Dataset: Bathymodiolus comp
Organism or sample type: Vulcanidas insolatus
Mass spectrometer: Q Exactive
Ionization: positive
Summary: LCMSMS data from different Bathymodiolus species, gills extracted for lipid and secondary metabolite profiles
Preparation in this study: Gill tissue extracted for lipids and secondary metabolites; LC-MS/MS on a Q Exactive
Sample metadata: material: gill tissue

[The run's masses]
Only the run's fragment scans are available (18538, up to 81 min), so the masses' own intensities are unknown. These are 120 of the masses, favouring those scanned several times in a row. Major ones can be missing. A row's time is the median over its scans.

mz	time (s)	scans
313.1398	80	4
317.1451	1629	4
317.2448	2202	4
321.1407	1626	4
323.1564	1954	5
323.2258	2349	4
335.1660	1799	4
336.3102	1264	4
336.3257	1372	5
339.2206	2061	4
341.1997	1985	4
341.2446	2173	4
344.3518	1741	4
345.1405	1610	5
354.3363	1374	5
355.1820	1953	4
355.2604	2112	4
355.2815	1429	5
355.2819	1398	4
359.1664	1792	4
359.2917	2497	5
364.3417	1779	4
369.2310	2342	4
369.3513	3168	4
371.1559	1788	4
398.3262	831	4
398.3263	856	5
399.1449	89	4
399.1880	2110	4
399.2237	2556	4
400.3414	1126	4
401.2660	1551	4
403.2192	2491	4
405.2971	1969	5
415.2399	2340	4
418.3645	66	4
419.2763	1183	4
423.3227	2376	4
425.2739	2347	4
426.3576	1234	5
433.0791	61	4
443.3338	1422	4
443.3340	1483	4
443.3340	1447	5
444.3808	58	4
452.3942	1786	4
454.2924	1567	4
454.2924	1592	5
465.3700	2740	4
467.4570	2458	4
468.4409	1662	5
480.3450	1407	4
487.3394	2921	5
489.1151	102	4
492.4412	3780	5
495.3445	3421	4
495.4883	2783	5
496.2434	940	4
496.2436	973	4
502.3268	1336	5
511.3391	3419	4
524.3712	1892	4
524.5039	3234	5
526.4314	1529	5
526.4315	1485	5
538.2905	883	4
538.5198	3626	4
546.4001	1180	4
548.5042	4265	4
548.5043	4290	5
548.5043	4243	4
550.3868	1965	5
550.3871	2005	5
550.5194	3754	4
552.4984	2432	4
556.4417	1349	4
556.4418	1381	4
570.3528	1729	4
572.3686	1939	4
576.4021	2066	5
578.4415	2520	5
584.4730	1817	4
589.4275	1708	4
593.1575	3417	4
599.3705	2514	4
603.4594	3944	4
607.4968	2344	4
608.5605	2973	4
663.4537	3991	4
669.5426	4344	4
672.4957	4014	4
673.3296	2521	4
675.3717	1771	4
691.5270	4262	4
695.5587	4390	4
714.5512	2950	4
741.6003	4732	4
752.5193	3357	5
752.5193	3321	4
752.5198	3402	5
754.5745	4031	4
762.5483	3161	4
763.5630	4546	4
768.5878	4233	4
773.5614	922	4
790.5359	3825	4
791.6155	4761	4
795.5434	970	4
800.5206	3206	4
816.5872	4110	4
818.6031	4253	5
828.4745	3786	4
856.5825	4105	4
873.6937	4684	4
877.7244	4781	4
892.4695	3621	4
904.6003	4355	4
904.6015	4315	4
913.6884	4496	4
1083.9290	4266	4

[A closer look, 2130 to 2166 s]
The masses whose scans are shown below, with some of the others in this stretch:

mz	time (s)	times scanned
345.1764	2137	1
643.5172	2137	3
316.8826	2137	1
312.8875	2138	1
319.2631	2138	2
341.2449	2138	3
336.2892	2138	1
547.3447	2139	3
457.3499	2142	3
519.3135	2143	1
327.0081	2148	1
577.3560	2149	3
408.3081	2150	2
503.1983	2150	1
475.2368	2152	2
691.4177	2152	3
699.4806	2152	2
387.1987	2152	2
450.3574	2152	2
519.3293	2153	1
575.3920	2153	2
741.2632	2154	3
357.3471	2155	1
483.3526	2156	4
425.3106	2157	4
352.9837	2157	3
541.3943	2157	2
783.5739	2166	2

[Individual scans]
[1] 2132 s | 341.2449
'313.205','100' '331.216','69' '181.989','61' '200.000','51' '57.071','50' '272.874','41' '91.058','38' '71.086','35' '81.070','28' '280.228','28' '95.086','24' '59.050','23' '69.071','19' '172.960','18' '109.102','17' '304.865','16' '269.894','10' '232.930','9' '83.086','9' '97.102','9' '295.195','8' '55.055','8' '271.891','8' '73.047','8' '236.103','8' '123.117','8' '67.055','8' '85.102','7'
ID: Best ion formula, uncertain: C21H34NaO2+. This ion alone may not settle the call.

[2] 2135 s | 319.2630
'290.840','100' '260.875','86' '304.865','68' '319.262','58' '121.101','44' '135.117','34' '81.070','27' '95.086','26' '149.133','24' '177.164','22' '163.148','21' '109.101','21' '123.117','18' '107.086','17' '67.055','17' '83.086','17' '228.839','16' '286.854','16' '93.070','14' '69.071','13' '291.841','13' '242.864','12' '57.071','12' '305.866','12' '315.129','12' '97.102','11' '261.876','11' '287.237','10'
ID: Best ion formula, uncertain: C21H35O2+. (p = 0.63).
Peak assignments:
- 319.262 = C21H35O2+ (precursor)
- 287.237 = C20H31O+
- 177.164 = C13H21+
- 163.148 = C12H19+
- 149.133 = C11H17+
- 135.117 = C10H15+
- 123.117 = C9H15+
- 121.101 = C9H13+
- 109.101 = C8H13+
- 107.086 = C8H11+
- 97.102 = C7H13+
- 95.086 = C7H11+
- 93.070 = C7H9+
- 83.086 = C6H11+
- 81.070 = C6H9+
- 69.071 = C5H9+
- 67.055 = C5H7+
- 57.071 = C4H9+

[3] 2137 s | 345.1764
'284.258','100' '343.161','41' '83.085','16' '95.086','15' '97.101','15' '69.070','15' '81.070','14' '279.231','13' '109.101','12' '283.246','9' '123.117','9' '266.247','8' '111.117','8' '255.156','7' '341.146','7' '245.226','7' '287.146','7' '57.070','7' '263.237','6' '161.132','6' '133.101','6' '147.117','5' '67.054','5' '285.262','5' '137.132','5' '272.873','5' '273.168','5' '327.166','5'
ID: Low-mass fragments fit 123.117 C9H15+, 111.117 C8H15+, 109.101 C8H13+, 97.101 C7H13+, 95.086 C7H11+, 69.070 C5H9+, 67.054 C5H7+, 57.070 C4H9+. No confident formula. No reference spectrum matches.

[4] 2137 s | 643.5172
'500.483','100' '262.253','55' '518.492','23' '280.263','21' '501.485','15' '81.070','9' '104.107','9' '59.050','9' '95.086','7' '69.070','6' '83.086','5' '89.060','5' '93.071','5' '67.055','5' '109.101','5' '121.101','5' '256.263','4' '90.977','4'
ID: Tentatively CCCCCCCCCC=CCCC=CC(O)C(COP(=O)(O)CCN)NC(=O)CCCCCCCCCCCCCCC or a related isomer (C36H71N2O5P, [M+H]+). (p = 0.52). Class: Sphingolipids.
Peak assignments:
- 500.483 = C34H62NO+
- 280.263 = C18H34NO+
- 121.101 = C9H13+
- 109.101 = C8H13+
- 104.107 = C5H14NO+
- 95.086 = C7H11+
- 93.071 = C7H9+
- 83.086 = C6H11+
- 81.070 = C6H9+
- 69.070 = C5H9+
- 67.055 = C5H7+
- 59.050 = C3H7O+
Possible structures for C36H71N2O5P [M+H]+ (probability):
- CCCCCCCCCC=CCCC=CC(O)C(COP(=O)(O)CCN)NC(=O)CCCCCCCCCCCCCCC, p=38%
- none of these, p=62%

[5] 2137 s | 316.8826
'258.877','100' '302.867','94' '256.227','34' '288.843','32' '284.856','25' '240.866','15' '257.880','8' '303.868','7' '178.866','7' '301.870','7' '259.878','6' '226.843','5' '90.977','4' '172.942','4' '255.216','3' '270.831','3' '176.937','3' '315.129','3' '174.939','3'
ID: Likely inorganic or metal-containing ion. (p = 0.80)

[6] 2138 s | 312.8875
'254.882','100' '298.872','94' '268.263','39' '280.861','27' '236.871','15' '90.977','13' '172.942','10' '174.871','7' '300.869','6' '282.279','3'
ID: Likely inorganic or metal-containing ion. (p = 0.80)

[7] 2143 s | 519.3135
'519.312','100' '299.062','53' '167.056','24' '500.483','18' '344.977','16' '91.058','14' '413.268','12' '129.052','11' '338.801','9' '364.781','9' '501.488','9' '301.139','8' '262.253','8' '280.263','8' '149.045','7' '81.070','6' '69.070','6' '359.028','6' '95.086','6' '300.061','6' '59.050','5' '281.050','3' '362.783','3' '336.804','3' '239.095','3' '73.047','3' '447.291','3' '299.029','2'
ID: Likely siloxane background ion. A better scan would help confirm this. (p = 0.93)

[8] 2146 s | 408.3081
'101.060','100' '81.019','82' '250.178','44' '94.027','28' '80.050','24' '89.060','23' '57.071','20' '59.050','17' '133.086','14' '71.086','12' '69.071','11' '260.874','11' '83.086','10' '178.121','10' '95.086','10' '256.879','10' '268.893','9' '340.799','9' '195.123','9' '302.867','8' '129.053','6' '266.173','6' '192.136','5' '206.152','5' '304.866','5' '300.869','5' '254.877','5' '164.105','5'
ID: Low-mass fragments fit 133.086 C6H13O3+, 101.060 C5H9O2+, 95.086 C7H11+, 89.060 C4H9O2+, 83.086 C6H11+, 80.050 C5H6N+, 71.086 C5H11+, 69.071 C5H9+, 57.071 C4H9+. No confident formula. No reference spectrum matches.

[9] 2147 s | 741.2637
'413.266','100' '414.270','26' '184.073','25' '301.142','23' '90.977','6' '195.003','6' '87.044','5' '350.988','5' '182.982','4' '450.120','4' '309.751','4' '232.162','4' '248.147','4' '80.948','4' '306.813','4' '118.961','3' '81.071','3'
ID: No confident formula. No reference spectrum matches.

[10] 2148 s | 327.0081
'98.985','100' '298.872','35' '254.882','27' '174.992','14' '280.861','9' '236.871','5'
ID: Best ion formula, uncertain: C9H19Cl3O4P+.

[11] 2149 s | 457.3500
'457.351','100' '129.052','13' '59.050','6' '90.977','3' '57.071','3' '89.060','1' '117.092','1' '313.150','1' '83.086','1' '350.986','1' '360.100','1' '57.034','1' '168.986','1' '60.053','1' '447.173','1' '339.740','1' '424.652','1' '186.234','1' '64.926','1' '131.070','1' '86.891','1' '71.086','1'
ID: Low-mass fragments fit 131.070 C6H11O3+, 117.092 C6H13O2+, 89.060 C4H9O2+, 83.086 C6H11+. No confident formula. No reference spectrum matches.

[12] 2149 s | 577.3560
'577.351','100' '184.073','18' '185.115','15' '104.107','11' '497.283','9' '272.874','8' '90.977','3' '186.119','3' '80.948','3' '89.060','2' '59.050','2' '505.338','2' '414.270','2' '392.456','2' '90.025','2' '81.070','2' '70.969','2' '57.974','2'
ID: Low-mass fragments fit 104.107 C5H14NO+, 89.060 C4H9O2+, 81.070 C6H9+. No confident formula. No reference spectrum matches.

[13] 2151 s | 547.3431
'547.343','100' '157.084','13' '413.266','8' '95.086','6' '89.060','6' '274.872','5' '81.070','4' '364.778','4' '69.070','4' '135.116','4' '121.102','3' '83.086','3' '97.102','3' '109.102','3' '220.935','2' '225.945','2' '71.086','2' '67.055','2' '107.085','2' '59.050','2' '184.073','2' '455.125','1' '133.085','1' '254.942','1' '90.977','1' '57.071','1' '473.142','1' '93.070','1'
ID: Low-mass fragments fit 121.102 C9H13+, 109.102 C8H13+, 107.085 C8H11+, 97.102 C7H13+, 95.086 C7H11+, 93.070 C7H9+, 89.060 C4H9O2+, 83.086 C6H11+, 81.070 C6H9+, 71.086 C5H11+, 69.070 C5H9+, 67.055 C5H7+, 59.050 C3H7O+, 57.071 C4H9+. No confident formula. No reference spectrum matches.

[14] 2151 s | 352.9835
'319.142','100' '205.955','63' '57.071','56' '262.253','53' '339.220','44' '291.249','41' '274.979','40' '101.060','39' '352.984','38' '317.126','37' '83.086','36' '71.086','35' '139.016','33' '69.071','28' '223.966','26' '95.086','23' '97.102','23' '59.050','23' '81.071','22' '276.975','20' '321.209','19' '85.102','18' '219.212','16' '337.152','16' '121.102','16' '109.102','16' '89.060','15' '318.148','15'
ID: Low-mass fragments fit 121.102 C9H13+, 109.102 C8H13+, 101.060 C5H9O2+, 97.102 C7H13+, 95.086 C7H11+, 89.060 C4H9O2+, 85.102 C6H13+, 83.086 C6H11+, 81.071 C6H9+, 71.086 C5H11+. No confident formula. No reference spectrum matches.

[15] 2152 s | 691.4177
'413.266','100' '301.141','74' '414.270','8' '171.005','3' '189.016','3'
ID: Ion C40H60NaO8+, likely [M+Na]+ of C40H60O8; structure open.

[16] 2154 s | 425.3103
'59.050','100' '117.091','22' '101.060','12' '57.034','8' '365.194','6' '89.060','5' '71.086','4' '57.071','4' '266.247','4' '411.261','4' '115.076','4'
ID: [M+H]+ of C21H44O8, probably PPG (7), CC(O)COC(C)COC(C)COC(C)COC(C)COC(C)COC(C)CO. (p = 0.71). Class: Organooxygen compounds.
Peak assignments:
- 117.091 = C6H13O2+
- 101.060 = C5H9O2+
- 89.060 = C4H9O2+
- 71.086 = C5H11+
- 59.050 = C3H7O+
- 57.071 = C4H9+
- 57.034 = C3H5O+
Possible structures for C21H44O8 [M+H]+ (probability):
- PPG (7), CC(O)COC(C)COC(C)COC(C)COC(C)COC(C)COC(C)CO, p=71%
- none of these, p=29%

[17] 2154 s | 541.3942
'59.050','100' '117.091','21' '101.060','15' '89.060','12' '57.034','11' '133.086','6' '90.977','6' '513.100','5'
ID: Tentatively PPG (9), CC(O)COC(C)COC(C)COC(C)COC(C)COC(C)COC(C)COC(C)COC(C)CO (C27H56O10, [M+H]+). (p = 0.62). Class: Organooxygen compounds.
Peak assignments:
- 133.086 = C6H13O3+
- 117.091 = C6H13O2+
- 101.060 = C5H9O2+
- 89.060 = C4H9O2+
- 59.050 = C3H7O+
- 57.034 = C3H5O+
Possible structures for C27H56O10 [M+H]+ (probability):
- PPG (9), CC(O)COC(C)COC(C)COC(C)COC(C)COC(C)COC(C)COC(C)COC(C)CO, p=62%
- none of these, p=38%

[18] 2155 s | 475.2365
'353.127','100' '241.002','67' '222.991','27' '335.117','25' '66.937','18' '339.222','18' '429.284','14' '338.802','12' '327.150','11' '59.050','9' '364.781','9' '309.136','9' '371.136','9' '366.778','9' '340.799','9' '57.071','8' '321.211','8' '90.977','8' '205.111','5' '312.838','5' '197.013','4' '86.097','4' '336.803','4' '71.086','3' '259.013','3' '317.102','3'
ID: Low-mass fragments fit 59.050 C3H7O+, 57.071 C4H9+. No confident formula. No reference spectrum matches.

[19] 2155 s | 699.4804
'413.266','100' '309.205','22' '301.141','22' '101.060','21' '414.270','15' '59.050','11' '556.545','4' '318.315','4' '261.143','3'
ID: Best ion formula, uncertain: C40H68NaO8+.

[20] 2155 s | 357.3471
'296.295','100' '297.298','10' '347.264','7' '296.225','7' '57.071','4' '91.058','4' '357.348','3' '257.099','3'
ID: Best ion formula, uncertain: C21H45N2O2+.

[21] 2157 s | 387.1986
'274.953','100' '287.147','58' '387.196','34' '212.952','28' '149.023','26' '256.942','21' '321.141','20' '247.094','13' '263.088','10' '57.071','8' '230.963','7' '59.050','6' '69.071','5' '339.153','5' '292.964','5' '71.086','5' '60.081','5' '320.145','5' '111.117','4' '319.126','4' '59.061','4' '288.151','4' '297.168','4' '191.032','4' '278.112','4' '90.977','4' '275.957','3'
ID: Low-mass fragments fit 69.071 C5H9+, 59.050 C3H7O+. No confident formula. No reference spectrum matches.

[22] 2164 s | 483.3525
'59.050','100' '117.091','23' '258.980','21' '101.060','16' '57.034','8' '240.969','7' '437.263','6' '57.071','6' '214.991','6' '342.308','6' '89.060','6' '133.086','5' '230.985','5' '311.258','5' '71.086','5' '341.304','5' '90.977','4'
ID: Likely PPG (8), CC(O)COC(C)COC(C)COC(C)COC(C)COC(C)COC(C)COC(C)CO or a close isomer (C24H50O9, [M+H]+). (p = 0.78). Class: Organooxygen compounds.
Peak assignments:
- 133.086 = C6H13O3+
- 117.091 = C6H13O2+
- 101.060 = C5H9O2+
- 89.060 = C4H9O2+
- 71.086 = C5H11+
- 59.050 = C3H7O+
- 57.071 = C4H9+
- 57.034 = C3H5O+
Possible structures for C24H50O9 [M+H]+ (probability):
- PPG (8), CC(O)COC(C)COC(C)COC(C)COC(C)COC(C)COC(C)COC(C)CO, p=22%
- CC(O)COC(C)COC(C)COC(C)COCC(C)OCC(C)OCC(C)OCC(C)O, p=13%
- none of these, p=65%

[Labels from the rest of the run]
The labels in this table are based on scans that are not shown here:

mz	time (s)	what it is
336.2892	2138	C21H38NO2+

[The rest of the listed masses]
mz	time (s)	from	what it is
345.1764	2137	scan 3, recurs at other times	unknown (perhaps background, or a peak's tail)
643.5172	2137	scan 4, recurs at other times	tentatively CCCCCCCCCC=CCCC=CC(O)C(COP(=O)(O)CCN)NC(=O)CCCCCCCCCCCCCCC or an isomer, C36H71N2O5P [M+H]+ (perhaps background, or a peak's tail)
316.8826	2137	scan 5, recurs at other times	probably an inorganic or metal-containing ion (perhaps background, or a peak's tail)
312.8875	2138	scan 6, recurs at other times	probably an inorganic or metal-containing ion (perhaps background, or a peak's tail)
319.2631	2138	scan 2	tentatively C21H35O2+
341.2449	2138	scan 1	tentatively C21H34NaO2+
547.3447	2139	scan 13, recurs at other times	unknown (perhaps background, or a peak's tail)
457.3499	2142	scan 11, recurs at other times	unknown (perhaps background, or a peak's tail)
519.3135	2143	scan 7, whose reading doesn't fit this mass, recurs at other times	unknown (perhaps background, or a peak's tail)
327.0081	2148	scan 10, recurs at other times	tentatively C9H19Cl3O4P+ (perhaps background, or a peak's tail)
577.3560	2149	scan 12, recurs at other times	unknown (perhaps background, or a peak's tail)
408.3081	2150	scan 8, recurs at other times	unknown (perhaps background, or a peak's tail)
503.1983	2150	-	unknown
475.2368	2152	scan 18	unknown
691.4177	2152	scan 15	probably C40H60O8 [M+Na]+
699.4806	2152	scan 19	tentatively C40H68NaO8+
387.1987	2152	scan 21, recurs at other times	unknown (perhaps background, or a peak's tail)
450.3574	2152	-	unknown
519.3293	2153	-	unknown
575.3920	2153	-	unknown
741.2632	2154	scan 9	unknown
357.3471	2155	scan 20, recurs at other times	tentatively C21H45N2O2+ (perhaps background, or a peak's tail)
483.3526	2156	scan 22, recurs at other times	likely PPG (8) or an isomer, C24H50O9 [M+H]+, usually a lab contaminant (perhaps background, or a peak's tail)
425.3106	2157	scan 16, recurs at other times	likely PPG (7), C21H44O8 [M+H]+, usually a lab contaminant (perhaps background, or a peak's tail)
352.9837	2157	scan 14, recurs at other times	unknown (perhaps background, or a peak's tail)
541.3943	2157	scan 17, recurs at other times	tentatively PPG (9), C27H56O10 [M+H]+, usually a lab contaminant (perhaps background, or a peak's tail)
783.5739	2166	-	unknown